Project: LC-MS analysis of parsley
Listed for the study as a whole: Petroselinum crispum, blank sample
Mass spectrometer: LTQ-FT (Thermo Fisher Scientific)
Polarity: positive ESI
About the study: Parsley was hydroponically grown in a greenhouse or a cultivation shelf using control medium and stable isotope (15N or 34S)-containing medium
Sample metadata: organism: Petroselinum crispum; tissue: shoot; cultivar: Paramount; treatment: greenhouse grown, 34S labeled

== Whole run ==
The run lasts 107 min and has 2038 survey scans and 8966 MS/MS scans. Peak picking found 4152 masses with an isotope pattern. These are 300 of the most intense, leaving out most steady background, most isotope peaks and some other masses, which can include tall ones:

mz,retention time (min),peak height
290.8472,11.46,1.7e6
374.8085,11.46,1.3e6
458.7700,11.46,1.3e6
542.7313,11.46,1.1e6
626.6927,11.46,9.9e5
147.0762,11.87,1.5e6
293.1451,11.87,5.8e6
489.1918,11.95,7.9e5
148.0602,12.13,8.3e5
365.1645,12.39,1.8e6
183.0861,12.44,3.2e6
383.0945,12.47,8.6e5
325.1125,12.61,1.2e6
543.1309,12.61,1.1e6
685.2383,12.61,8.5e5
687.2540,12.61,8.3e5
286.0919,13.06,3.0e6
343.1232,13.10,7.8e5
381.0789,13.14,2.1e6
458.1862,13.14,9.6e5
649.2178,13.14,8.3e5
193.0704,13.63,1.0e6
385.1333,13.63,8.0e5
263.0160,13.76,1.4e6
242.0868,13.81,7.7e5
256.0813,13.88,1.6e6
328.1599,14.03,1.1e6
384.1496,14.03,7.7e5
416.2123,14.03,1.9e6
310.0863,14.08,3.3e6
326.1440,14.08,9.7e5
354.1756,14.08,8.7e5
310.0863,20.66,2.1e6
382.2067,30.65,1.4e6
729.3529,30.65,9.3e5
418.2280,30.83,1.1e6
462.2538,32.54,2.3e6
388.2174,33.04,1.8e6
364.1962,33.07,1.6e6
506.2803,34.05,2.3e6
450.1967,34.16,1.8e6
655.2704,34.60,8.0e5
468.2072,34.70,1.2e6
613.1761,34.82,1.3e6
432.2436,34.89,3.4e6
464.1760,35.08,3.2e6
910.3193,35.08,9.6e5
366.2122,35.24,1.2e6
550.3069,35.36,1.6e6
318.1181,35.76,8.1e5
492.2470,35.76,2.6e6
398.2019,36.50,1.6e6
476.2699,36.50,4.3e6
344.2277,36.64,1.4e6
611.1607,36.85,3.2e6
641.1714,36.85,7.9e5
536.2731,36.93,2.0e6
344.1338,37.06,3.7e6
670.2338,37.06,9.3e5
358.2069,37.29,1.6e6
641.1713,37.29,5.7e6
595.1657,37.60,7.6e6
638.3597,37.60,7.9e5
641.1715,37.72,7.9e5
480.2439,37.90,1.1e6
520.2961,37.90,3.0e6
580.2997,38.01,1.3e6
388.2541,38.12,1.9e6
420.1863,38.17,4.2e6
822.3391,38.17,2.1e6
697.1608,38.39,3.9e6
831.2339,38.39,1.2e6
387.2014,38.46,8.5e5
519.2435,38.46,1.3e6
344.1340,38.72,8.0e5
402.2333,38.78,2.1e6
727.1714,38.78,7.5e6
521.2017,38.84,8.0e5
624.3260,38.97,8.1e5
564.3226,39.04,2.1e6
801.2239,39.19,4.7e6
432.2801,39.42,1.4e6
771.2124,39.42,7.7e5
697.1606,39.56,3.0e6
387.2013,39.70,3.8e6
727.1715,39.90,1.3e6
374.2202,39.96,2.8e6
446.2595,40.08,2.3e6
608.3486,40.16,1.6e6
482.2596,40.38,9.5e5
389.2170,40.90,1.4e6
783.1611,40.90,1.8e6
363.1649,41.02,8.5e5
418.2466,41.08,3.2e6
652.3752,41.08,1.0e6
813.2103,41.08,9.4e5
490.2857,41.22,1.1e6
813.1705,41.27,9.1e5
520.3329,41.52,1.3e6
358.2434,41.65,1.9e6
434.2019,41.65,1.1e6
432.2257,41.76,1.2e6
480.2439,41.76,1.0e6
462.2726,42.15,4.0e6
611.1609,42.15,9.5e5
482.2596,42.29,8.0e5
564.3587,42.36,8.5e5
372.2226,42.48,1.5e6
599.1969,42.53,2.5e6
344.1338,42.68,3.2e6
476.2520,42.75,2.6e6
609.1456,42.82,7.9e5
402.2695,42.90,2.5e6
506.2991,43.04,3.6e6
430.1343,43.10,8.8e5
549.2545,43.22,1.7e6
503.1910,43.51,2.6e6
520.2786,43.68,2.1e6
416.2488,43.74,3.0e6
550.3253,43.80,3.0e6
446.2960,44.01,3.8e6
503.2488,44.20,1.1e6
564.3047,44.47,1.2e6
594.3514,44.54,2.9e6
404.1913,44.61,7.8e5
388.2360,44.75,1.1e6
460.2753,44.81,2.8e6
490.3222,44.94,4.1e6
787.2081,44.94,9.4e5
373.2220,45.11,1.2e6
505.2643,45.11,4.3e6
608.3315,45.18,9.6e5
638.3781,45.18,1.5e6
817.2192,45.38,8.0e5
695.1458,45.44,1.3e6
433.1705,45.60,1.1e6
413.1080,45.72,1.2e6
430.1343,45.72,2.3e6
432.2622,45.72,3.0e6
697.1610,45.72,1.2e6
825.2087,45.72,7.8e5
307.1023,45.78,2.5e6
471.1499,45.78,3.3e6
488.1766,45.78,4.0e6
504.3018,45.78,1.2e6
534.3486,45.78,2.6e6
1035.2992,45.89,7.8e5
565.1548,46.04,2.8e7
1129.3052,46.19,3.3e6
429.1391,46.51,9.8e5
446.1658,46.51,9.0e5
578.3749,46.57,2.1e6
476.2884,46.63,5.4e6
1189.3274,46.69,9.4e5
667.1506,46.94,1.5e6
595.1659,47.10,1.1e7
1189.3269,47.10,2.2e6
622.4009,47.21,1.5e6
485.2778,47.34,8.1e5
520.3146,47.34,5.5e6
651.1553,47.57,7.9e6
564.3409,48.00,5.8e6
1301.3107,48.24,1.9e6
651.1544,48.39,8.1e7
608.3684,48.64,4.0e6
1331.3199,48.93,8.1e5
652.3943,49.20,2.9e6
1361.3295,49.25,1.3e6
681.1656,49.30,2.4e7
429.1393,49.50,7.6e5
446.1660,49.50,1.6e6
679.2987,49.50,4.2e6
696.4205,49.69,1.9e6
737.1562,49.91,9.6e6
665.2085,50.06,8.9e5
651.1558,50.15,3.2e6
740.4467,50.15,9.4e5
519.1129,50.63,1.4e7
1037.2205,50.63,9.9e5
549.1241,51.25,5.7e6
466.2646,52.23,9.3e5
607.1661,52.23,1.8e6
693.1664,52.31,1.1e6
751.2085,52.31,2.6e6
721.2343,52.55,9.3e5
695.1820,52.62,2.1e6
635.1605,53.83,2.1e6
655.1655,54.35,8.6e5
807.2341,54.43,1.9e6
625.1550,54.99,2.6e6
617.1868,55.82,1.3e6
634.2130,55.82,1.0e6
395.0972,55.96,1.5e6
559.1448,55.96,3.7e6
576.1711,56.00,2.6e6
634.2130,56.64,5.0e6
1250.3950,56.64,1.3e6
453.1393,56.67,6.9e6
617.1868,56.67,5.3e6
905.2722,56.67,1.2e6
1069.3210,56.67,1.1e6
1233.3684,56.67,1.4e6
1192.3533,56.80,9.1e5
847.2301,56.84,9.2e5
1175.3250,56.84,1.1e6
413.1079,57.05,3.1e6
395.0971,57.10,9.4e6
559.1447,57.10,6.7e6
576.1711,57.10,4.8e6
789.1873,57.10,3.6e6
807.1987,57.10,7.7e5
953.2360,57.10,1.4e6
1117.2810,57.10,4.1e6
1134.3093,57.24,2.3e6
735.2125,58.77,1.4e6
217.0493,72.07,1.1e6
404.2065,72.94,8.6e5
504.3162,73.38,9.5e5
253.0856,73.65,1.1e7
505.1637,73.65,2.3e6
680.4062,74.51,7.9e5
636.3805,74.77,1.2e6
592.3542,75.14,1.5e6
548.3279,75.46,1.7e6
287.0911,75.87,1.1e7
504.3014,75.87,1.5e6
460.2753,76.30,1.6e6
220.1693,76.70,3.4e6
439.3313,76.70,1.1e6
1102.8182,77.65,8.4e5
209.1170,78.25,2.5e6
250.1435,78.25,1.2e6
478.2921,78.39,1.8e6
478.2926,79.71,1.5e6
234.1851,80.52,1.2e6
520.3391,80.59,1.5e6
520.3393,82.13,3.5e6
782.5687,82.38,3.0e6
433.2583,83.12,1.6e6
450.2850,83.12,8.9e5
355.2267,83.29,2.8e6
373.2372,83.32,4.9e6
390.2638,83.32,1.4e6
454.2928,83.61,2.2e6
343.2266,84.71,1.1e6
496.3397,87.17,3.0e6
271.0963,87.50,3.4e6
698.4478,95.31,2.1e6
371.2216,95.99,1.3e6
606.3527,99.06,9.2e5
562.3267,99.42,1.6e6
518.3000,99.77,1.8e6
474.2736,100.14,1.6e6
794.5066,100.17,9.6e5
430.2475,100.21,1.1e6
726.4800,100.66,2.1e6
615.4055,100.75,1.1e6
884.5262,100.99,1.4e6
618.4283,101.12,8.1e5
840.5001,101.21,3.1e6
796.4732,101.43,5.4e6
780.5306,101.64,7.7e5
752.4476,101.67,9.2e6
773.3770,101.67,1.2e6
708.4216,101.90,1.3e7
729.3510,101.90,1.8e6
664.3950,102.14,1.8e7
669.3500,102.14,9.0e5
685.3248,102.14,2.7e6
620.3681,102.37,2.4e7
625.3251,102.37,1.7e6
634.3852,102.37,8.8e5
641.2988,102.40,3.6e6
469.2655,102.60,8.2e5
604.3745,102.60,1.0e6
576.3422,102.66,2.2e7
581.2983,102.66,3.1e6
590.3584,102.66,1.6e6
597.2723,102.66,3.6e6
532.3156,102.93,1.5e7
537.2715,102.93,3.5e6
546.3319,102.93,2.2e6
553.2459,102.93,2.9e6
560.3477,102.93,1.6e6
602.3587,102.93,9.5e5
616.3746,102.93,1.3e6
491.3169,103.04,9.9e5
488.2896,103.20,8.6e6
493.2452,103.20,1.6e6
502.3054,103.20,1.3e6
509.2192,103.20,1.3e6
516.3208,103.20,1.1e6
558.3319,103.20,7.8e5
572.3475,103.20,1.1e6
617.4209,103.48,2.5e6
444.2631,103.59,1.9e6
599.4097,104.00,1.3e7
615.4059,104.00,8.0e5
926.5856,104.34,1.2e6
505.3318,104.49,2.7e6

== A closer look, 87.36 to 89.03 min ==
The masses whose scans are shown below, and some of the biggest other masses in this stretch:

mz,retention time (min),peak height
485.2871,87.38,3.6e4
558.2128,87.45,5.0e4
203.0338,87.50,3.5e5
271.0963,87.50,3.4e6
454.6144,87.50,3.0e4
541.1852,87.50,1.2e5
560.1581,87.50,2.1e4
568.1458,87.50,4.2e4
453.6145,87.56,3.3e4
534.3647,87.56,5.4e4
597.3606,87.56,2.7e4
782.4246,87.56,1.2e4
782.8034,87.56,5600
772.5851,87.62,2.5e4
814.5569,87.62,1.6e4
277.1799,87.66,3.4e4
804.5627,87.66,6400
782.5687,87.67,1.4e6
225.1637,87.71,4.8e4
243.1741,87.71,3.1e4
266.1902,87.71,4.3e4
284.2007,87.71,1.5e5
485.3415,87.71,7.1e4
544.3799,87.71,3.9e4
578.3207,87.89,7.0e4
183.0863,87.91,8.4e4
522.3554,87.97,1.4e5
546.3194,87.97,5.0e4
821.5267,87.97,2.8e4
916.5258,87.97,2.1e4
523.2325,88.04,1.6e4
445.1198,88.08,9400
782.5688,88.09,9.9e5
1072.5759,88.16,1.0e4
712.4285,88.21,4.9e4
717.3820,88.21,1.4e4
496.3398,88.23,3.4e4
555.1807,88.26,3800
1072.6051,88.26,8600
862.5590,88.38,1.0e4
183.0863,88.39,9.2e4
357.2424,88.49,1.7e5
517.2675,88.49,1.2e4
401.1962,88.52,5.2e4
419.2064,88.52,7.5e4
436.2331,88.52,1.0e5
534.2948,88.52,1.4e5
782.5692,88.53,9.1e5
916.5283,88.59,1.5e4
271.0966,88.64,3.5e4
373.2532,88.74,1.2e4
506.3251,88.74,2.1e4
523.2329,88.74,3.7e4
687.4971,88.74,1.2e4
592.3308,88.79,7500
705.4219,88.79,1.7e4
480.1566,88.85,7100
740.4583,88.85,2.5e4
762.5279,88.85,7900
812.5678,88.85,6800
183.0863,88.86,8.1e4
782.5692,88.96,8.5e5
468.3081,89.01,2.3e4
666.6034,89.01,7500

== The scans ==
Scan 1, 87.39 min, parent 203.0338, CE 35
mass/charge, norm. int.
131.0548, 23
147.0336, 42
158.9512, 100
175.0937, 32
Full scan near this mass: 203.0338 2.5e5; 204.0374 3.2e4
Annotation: Tentative composition C11H7O4+. A better scan would help confirm this. Some main peaks are unassigned, so the spectrum may be mixed.

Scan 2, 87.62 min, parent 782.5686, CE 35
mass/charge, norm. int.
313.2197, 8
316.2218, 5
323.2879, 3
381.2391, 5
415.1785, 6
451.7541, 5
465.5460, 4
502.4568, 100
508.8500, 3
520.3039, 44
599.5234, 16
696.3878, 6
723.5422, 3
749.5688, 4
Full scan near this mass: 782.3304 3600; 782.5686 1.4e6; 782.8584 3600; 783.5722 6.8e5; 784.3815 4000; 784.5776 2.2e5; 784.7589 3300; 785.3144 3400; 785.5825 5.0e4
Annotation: Tentative composition C44H81NO8P+.

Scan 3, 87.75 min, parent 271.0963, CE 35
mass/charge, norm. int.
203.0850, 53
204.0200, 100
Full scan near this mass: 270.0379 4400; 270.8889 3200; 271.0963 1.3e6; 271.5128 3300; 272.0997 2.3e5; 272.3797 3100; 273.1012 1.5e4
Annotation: Composition C16H15O4+; not identified further. A better scan would help confirm this.

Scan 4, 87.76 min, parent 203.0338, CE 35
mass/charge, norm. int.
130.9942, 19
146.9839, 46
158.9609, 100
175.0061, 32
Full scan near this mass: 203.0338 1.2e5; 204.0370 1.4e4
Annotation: Tentative composition C11H7O4+. Some main peaks are unassigned, so the spectrum may be mixed.

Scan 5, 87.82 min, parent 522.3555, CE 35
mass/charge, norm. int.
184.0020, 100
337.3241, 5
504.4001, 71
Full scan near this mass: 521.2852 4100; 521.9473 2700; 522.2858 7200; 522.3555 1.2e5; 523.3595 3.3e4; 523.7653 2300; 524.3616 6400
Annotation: Tentative composition C26H53NO7P+. A better scan would help confirm this.

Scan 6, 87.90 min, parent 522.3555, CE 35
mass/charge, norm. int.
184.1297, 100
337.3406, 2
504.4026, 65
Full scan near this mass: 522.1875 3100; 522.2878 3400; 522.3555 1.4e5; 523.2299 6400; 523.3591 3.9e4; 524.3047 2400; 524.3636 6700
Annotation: Tentative composition C26H53NO7P+. A better scan would help confirm this. Some main peaks are unassigned, so the spectrum may be mixed.

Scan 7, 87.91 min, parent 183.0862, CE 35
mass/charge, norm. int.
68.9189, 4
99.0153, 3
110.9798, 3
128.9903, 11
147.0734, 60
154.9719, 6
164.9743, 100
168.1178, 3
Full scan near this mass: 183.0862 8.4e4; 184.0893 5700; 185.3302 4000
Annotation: Likely siloxane background ion. A better scan would help confirm this.

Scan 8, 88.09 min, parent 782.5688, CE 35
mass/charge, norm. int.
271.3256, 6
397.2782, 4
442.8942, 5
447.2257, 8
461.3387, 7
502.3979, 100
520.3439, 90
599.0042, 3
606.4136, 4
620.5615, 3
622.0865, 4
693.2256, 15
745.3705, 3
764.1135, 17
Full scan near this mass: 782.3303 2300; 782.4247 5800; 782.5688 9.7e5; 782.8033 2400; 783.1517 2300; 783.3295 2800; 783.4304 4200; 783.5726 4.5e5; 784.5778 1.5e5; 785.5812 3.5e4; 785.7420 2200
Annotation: Tentative composition C44H81NO8P+.

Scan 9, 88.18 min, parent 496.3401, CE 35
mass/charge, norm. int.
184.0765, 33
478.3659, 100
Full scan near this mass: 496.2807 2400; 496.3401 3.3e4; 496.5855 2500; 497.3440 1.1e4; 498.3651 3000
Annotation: Tentative composition C24H51NO7P+. Some main peaks are unassigned, so the spectrum may be mixed.

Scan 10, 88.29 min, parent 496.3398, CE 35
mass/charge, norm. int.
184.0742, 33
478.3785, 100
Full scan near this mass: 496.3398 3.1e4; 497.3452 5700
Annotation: Tentative composition C24H51NO7P+. Some main peaks are unassigned, so the spectrum may be mixed.

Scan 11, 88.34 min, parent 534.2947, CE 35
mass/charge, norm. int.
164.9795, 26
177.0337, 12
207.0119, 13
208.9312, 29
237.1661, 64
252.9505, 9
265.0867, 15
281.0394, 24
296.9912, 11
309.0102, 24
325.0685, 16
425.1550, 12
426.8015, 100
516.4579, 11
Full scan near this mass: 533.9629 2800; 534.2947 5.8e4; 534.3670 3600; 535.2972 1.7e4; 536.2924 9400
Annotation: Tentative composition C24H50KNO7P+. Another ion of the same compound would help confirm this. Some main peaks are unassigned, so the spectrum may be mixed.

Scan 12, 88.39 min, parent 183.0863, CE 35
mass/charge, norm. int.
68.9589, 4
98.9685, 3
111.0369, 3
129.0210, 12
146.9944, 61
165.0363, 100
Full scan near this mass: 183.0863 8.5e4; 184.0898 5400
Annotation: Tentative composition C6H15O6+. Some main peaks are unassigned, so the spectrum may be mixed.

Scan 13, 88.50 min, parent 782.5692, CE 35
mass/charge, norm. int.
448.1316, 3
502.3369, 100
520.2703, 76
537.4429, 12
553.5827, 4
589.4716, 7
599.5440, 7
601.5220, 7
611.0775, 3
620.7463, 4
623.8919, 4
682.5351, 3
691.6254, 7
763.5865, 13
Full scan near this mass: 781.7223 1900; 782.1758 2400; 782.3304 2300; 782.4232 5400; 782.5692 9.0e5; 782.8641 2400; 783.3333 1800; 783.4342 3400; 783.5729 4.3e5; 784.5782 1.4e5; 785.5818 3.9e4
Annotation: Tentative composition C44H81NO8P+. A better scan would help confirm this.

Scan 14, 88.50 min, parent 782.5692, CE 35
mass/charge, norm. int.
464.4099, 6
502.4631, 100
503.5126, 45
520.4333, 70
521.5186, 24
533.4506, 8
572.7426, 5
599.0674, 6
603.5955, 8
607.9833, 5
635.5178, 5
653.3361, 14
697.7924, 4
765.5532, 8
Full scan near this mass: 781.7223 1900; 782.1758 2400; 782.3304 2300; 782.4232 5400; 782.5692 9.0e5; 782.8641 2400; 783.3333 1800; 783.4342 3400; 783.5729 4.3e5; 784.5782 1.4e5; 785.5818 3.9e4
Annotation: Tentative composition C44H81NO8P+.

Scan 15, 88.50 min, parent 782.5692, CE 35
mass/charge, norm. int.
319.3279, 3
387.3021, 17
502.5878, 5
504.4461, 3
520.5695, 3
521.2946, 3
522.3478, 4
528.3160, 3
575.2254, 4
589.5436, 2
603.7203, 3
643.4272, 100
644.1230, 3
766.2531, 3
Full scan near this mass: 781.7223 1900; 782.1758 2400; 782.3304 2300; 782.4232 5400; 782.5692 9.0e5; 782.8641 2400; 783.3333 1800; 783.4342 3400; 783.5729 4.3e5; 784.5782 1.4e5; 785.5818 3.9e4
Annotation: Tentative composition C44H81NO8P+.

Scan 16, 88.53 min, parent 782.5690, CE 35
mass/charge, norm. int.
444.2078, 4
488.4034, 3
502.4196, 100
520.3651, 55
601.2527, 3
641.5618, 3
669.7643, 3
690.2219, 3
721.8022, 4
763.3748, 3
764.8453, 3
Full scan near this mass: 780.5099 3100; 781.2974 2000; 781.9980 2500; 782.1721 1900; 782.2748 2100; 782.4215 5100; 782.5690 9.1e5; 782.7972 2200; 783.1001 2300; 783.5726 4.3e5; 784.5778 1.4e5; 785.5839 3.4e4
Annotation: Likely the lipid PC 36:4 (C44H80NO8P, [M+H]+).

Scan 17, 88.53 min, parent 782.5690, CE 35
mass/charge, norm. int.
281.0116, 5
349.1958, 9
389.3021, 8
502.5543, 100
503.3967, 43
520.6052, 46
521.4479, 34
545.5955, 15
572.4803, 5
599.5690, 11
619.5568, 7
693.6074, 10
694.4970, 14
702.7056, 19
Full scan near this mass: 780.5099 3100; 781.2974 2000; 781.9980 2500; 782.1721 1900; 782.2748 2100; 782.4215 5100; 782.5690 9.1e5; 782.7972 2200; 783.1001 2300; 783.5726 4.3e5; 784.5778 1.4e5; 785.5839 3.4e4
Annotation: Tentative composition C44H81NO8P+. A better scan would help confirm this.

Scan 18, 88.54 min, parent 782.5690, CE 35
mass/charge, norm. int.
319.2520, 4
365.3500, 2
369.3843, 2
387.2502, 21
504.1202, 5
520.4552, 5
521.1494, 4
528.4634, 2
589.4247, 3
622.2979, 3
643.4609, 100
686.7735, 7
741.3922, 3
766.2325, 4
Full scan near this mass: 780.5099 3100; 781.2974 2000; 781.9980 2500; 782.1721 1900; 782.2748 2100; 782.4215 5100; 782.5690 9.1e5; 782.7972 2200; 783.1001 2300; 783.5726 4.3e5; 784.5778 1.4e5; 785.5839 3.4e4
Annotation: Tentative composition C44H81NO8P+.

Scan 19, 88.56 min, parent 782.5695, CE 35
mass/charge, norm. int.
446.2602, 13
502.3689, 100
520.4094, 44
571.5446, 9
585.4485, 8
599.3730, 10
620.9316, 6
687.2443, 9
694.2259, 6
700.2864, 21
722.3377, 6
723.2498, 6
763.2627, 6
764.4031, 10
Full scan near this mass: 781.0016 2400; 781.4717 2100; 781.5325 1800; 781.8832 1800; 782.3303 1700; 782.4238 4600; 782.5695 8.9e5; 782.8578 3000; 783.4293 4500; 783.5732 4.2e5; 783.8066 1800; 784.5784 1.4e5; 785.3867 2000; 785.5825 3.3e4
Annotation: Tentative composition C44H81NO8P+. A better scan would help confirm this.

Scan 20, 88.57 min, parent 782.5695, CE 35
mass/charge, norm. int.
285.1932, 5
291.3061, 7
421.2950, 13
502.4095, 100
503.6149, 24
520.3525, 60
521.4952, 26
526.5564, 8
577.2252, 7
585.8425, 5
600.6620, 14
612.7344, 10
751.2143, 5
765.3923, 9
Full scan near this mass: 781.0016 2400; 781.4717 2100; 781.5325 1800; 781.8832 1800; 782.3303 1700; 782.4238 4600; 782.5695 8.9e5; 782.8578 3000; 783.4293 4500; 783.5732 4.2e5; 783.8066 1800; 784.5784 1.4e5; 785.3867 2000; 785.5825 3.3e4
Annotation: Tentative composition C44H81NO8P+.

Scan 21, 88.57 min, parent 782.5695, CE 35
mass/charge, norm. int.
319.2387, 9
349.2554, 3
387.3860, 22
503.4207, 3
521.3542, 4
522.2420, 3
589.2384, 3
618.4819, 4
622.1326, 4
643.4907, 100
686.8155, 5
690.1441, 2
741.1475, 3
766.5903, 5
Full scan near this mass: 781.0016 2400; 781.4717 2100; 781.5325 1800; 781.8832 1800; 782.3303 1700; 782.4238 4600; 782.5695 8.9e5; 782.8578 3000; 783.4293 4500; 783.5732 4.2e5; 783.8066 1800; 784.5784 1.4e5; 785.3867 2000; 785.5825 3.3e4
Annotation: Tentative composition C44H81NO8P+.

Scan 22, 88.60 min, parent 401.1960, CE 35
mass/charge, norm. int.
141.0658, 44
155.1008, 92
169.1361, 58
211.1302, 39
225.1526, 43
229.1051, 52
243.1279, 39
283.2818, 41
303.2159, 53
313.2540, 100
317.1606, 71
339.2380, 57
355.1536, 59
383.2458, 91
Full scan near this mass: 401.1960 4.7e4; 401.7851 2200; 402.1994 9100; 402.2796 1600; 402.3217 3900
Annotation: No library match. No confident formula. Mass differences fit C2H6O to 355.1536.

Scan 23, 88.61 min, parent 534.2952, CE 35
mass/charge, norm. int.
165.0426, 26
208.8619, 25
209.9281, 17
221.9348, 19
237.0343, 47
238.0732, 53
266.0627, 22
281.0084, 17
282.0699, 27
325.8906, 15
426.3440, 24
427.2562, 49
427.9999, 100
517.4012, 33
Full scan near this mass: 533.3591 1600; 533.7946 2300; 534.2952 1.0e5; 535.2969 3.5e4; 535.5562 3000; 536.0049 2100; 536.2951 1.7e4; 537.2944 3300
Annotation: Tentative composition C24H50KNO7P+. Another ion of the same compound would help confirm this.

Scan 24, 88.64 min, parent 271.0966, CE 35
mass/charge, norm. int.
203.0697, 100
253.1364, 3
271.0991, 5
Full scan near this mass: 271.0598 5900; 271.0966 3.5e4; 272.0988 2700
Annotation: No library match. Candidate ion formulas, none certain: C16H15O4+ 0.84. If right, neutral C16H14O4, [M+H]+.

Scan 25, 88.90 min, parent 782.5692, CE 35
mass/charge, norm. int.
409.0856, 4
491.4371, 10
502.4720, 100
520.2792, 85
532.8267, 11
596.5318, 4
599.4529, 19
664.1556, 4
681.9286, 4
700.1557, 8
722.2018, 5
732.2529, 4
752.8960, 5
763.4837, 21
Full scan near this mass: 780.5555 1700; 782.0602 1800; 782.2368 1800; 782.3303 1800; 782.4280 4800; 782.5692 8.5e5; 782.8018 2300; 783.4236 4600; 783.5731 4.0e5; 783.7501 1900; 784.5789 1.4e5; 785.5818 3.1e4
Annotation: Tentative composition C44H81NO8P+.

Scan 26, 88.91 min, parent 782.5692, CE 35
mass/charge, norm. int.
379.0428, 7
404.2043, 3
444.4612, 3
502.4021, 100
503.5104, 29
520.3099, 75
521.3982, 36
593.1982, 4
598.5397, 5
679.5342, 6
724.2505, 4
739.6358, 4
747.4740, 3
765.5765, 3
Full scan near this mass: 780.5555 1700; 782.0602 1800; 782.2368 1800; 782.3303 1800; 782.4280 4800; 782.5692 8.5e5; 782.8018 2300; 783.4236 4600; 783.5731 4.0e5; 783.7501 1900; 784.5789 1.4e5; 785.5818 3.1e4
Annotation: Likely the lipid PC 36:4 (C44H80NO8P, [M+H]+).
Peaks:
598.5397 = C36H72NO5+
521.3982 = C28H58O6P+
502.4021 = C28H57NO4P+

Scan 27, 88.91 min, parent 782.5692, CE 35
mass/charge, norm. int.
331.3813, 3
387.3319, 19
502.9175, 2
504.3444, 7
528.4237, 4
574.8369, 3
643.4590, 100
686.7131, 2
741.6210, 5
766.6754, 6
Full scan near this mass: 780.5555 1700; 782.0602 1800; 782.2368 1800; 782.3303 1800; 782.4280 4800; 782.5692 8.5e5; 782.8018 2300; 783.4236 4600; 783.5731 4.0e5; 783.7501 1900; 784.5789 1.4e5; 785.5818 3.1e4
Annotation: Tentative composition C44H81NO8P+.
Peaks:
643.4590 = C35H66NO7P+•
504.3444 = C26H51NO6P+

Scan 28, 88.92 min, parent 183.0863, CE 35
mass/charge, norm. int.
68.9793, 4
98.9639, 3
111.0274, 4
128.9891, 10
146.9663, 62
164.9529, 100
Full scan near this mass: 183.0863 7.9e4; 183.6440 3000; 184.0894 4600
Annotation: Tentative composition C6H15O6+. Some main peaks are unassigned, so the spectrum may be mixed.

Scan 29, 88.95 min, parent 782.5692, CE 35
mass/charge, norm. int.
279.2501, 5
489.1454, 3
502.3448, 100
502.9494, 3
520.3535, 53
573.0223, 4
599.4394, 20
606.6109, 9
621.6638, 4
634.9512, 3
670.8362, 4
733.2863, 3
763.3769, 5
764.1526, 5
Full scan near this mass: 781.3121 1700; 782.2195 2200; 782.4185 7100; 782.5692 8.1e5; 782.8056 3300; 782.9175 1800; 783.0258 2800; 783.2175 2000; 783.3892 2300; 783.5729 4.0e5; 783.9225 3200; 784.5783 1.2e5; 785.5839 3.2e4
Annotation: Tentative composition C44H81NO8P+. A better scan would help confirm this.

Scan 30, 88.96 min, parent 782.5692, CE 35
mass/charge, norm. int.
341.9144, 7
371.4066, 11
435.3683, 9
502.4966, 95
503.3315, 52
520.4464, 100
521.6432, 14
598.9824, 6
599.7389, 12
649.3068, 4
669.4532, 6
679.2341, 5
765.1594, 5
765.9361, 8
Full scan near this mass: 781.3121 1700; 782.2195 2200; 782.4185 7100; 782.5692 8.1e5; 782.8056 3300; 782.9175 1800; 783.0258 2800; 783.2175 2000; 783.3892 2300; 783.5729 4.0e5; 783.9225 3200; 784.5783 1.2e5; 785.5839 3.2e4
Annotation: Likely the lipid PC 36:4 (C44H80NO8P, [M+H]+).
Peaks:
520.4464 = C33H60O4+•
502.4966 = C34H64NO+

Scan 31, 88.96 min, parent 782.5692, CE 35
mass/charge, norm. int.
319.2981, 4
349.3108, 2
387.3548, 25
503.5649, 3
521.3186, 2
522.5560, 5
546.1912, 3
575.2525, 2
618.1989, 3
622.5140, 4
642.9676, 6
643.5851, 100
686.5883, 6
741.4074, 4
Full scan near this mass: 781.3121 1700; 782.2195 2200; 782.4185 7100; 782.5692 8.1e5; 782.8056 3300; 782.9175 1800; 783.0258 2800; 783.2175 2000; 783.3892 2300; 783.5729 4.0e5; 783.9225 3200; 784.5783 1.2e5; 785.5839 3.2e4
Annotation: Tentative composition C44H81NO8P+.

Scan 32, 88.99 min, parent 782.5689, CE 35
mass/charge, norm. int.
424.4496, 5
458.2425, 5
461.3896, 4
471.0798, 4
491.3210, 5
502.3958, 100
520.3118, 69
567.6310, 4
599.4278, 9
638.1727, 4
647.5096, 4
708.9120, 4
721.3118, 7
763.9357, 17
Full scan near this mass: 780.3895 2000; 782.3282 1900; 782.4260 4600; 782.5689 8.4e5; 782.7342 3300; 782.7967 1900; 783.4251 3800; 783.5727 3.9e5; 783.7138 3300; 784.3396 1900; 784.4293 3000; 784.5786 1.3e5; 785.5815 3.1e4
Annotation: Tentative composition C44H81NO8P+. A better scan would help confirm this.
Peaks:
424.4496 = C28H58NO+

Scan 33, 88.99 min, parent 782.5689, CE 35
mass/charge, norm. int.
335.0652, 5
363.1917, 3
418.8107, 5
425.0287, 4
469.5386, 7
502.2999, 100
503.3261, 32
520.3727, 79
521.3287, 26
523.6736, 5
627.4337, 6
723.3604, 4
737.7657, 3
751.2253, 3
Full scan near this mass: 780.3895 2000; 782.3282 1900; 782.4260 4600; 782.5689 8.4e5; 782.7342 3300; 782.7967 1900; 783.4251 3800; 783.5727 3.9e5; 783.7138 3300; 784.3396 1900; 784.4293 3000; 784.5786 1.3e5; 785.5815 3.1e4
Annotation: Tentative composition C44H81NO8P+. A better scan would help confirm this.

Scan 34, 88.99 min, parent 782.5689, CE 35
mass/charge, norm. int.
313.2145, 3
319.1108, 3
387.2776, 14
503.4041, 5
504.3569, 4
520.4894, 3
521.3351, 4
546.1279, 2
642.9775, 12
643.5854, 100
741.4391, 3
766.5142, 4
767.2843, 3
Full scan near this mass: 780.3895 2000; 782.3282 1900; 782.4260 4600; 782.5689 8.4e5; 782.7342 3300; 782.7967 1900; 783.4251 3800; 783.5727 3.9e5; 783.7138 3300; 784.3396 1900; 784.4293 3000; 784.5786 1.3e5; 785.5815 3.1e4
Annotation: Tentative composition C44H81NO8P+.

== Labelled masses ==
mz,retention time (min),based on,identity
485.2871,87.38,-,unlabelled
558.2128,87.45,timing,probably [2M+NH4]+ of the molecule that gives 271.0963 (C16H14O4)
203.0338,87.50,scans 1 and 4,tentatively C11H7O4+ (the spectrum may be mixed)
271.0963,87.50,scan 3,"probably C16H15O4+, which with 541.1852 and 558.2128 fits [M+H]+ of C16H14O4"
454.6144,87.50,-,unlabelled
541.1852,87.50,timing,probably [2M+H]+ of the molecule that gives 271.0963 (C16H14O4)
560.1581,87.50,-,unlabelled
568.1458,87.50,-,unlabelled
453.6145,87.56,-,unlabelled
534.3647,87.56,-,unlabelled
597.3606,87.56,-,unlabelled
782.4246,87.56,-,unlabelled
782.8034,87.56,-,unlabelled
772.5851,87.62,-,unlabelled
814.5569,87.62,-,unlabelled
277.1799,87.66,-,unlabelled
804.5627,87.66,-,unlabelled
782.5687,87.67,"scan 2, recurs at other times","tentatively C44H81NO8P+ (perhaps background, or a peak's tail)"
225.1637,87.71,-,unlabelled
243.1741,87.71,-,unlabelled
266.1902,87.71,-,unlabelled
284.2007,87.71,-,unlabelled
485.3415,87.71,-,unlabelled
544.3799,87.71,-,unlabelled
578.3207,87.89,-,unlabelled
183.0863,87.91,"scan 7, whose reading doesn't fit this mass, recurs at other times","unlabelled (perhaps background, or a peak's tail)"
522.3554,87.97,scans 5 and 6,tentatively C26H53NO7P+
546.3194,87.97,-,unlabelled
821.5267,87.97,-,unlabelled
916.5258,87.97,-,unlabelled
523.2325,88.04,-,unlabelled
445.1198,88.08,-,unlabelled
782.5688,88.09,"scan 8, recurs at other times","tentatively C44H81NO8P+ (perhaps background, or a peak's tail)"
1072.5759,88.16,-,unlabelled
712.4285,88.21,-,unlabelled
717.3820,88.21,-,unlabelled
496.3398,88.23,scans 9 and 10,tentatively C24H51NO7P+ (the spectrum may be mixed)
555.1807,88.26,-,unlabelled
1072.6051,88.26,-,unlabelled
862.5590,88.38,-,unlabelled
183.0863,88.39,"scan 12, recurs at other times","tentatively C6H15O6+ (the spectrum may be mixed) (perhaps background, or a peak's tail)"
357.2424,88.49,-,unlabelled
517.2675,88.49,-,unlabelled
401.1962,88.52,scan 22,unlabelled
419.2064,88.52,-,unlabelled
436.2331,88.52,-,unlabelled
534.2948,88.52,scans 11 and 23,tentatively C24H50KNO7P+ (the spectrum may be mixed)
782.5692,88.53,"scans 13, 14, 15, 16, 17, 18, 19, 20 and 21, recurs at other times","likely PC 36:4, C44H80NO8P [M+H]+ (perhaps background, or a peak's tail)"
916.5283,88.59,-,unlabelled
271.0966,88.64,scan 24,unlabelled
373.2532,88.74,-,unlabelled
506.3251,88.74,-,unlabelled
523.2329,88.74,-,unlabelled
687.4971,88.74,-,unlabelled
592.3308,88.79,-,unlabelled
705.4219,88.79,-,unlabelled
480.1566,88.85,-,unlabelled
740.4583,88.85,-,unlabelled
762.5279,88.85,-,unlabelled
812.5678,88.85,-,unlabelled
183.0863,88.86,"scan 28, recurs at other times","tentatively C6H15O6+ (the spectrum may be mixed) (perhaps background, or a peak's tail)"
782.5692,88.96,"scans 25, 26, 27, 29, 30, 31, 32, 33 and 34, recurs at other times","likely PC 36:4, C44H80NO8P [M+H]+ (perhaps background, or a peak's tail)"
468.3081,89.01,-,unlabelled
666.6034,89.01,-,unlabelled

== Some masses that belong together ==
- At 87.50 min, 3 masses probably come from one molecule, C16H14O4: 271.0963 [M+H]+, 541.1852 [2M+H]+ and 558.2128 [2M+NH4]+.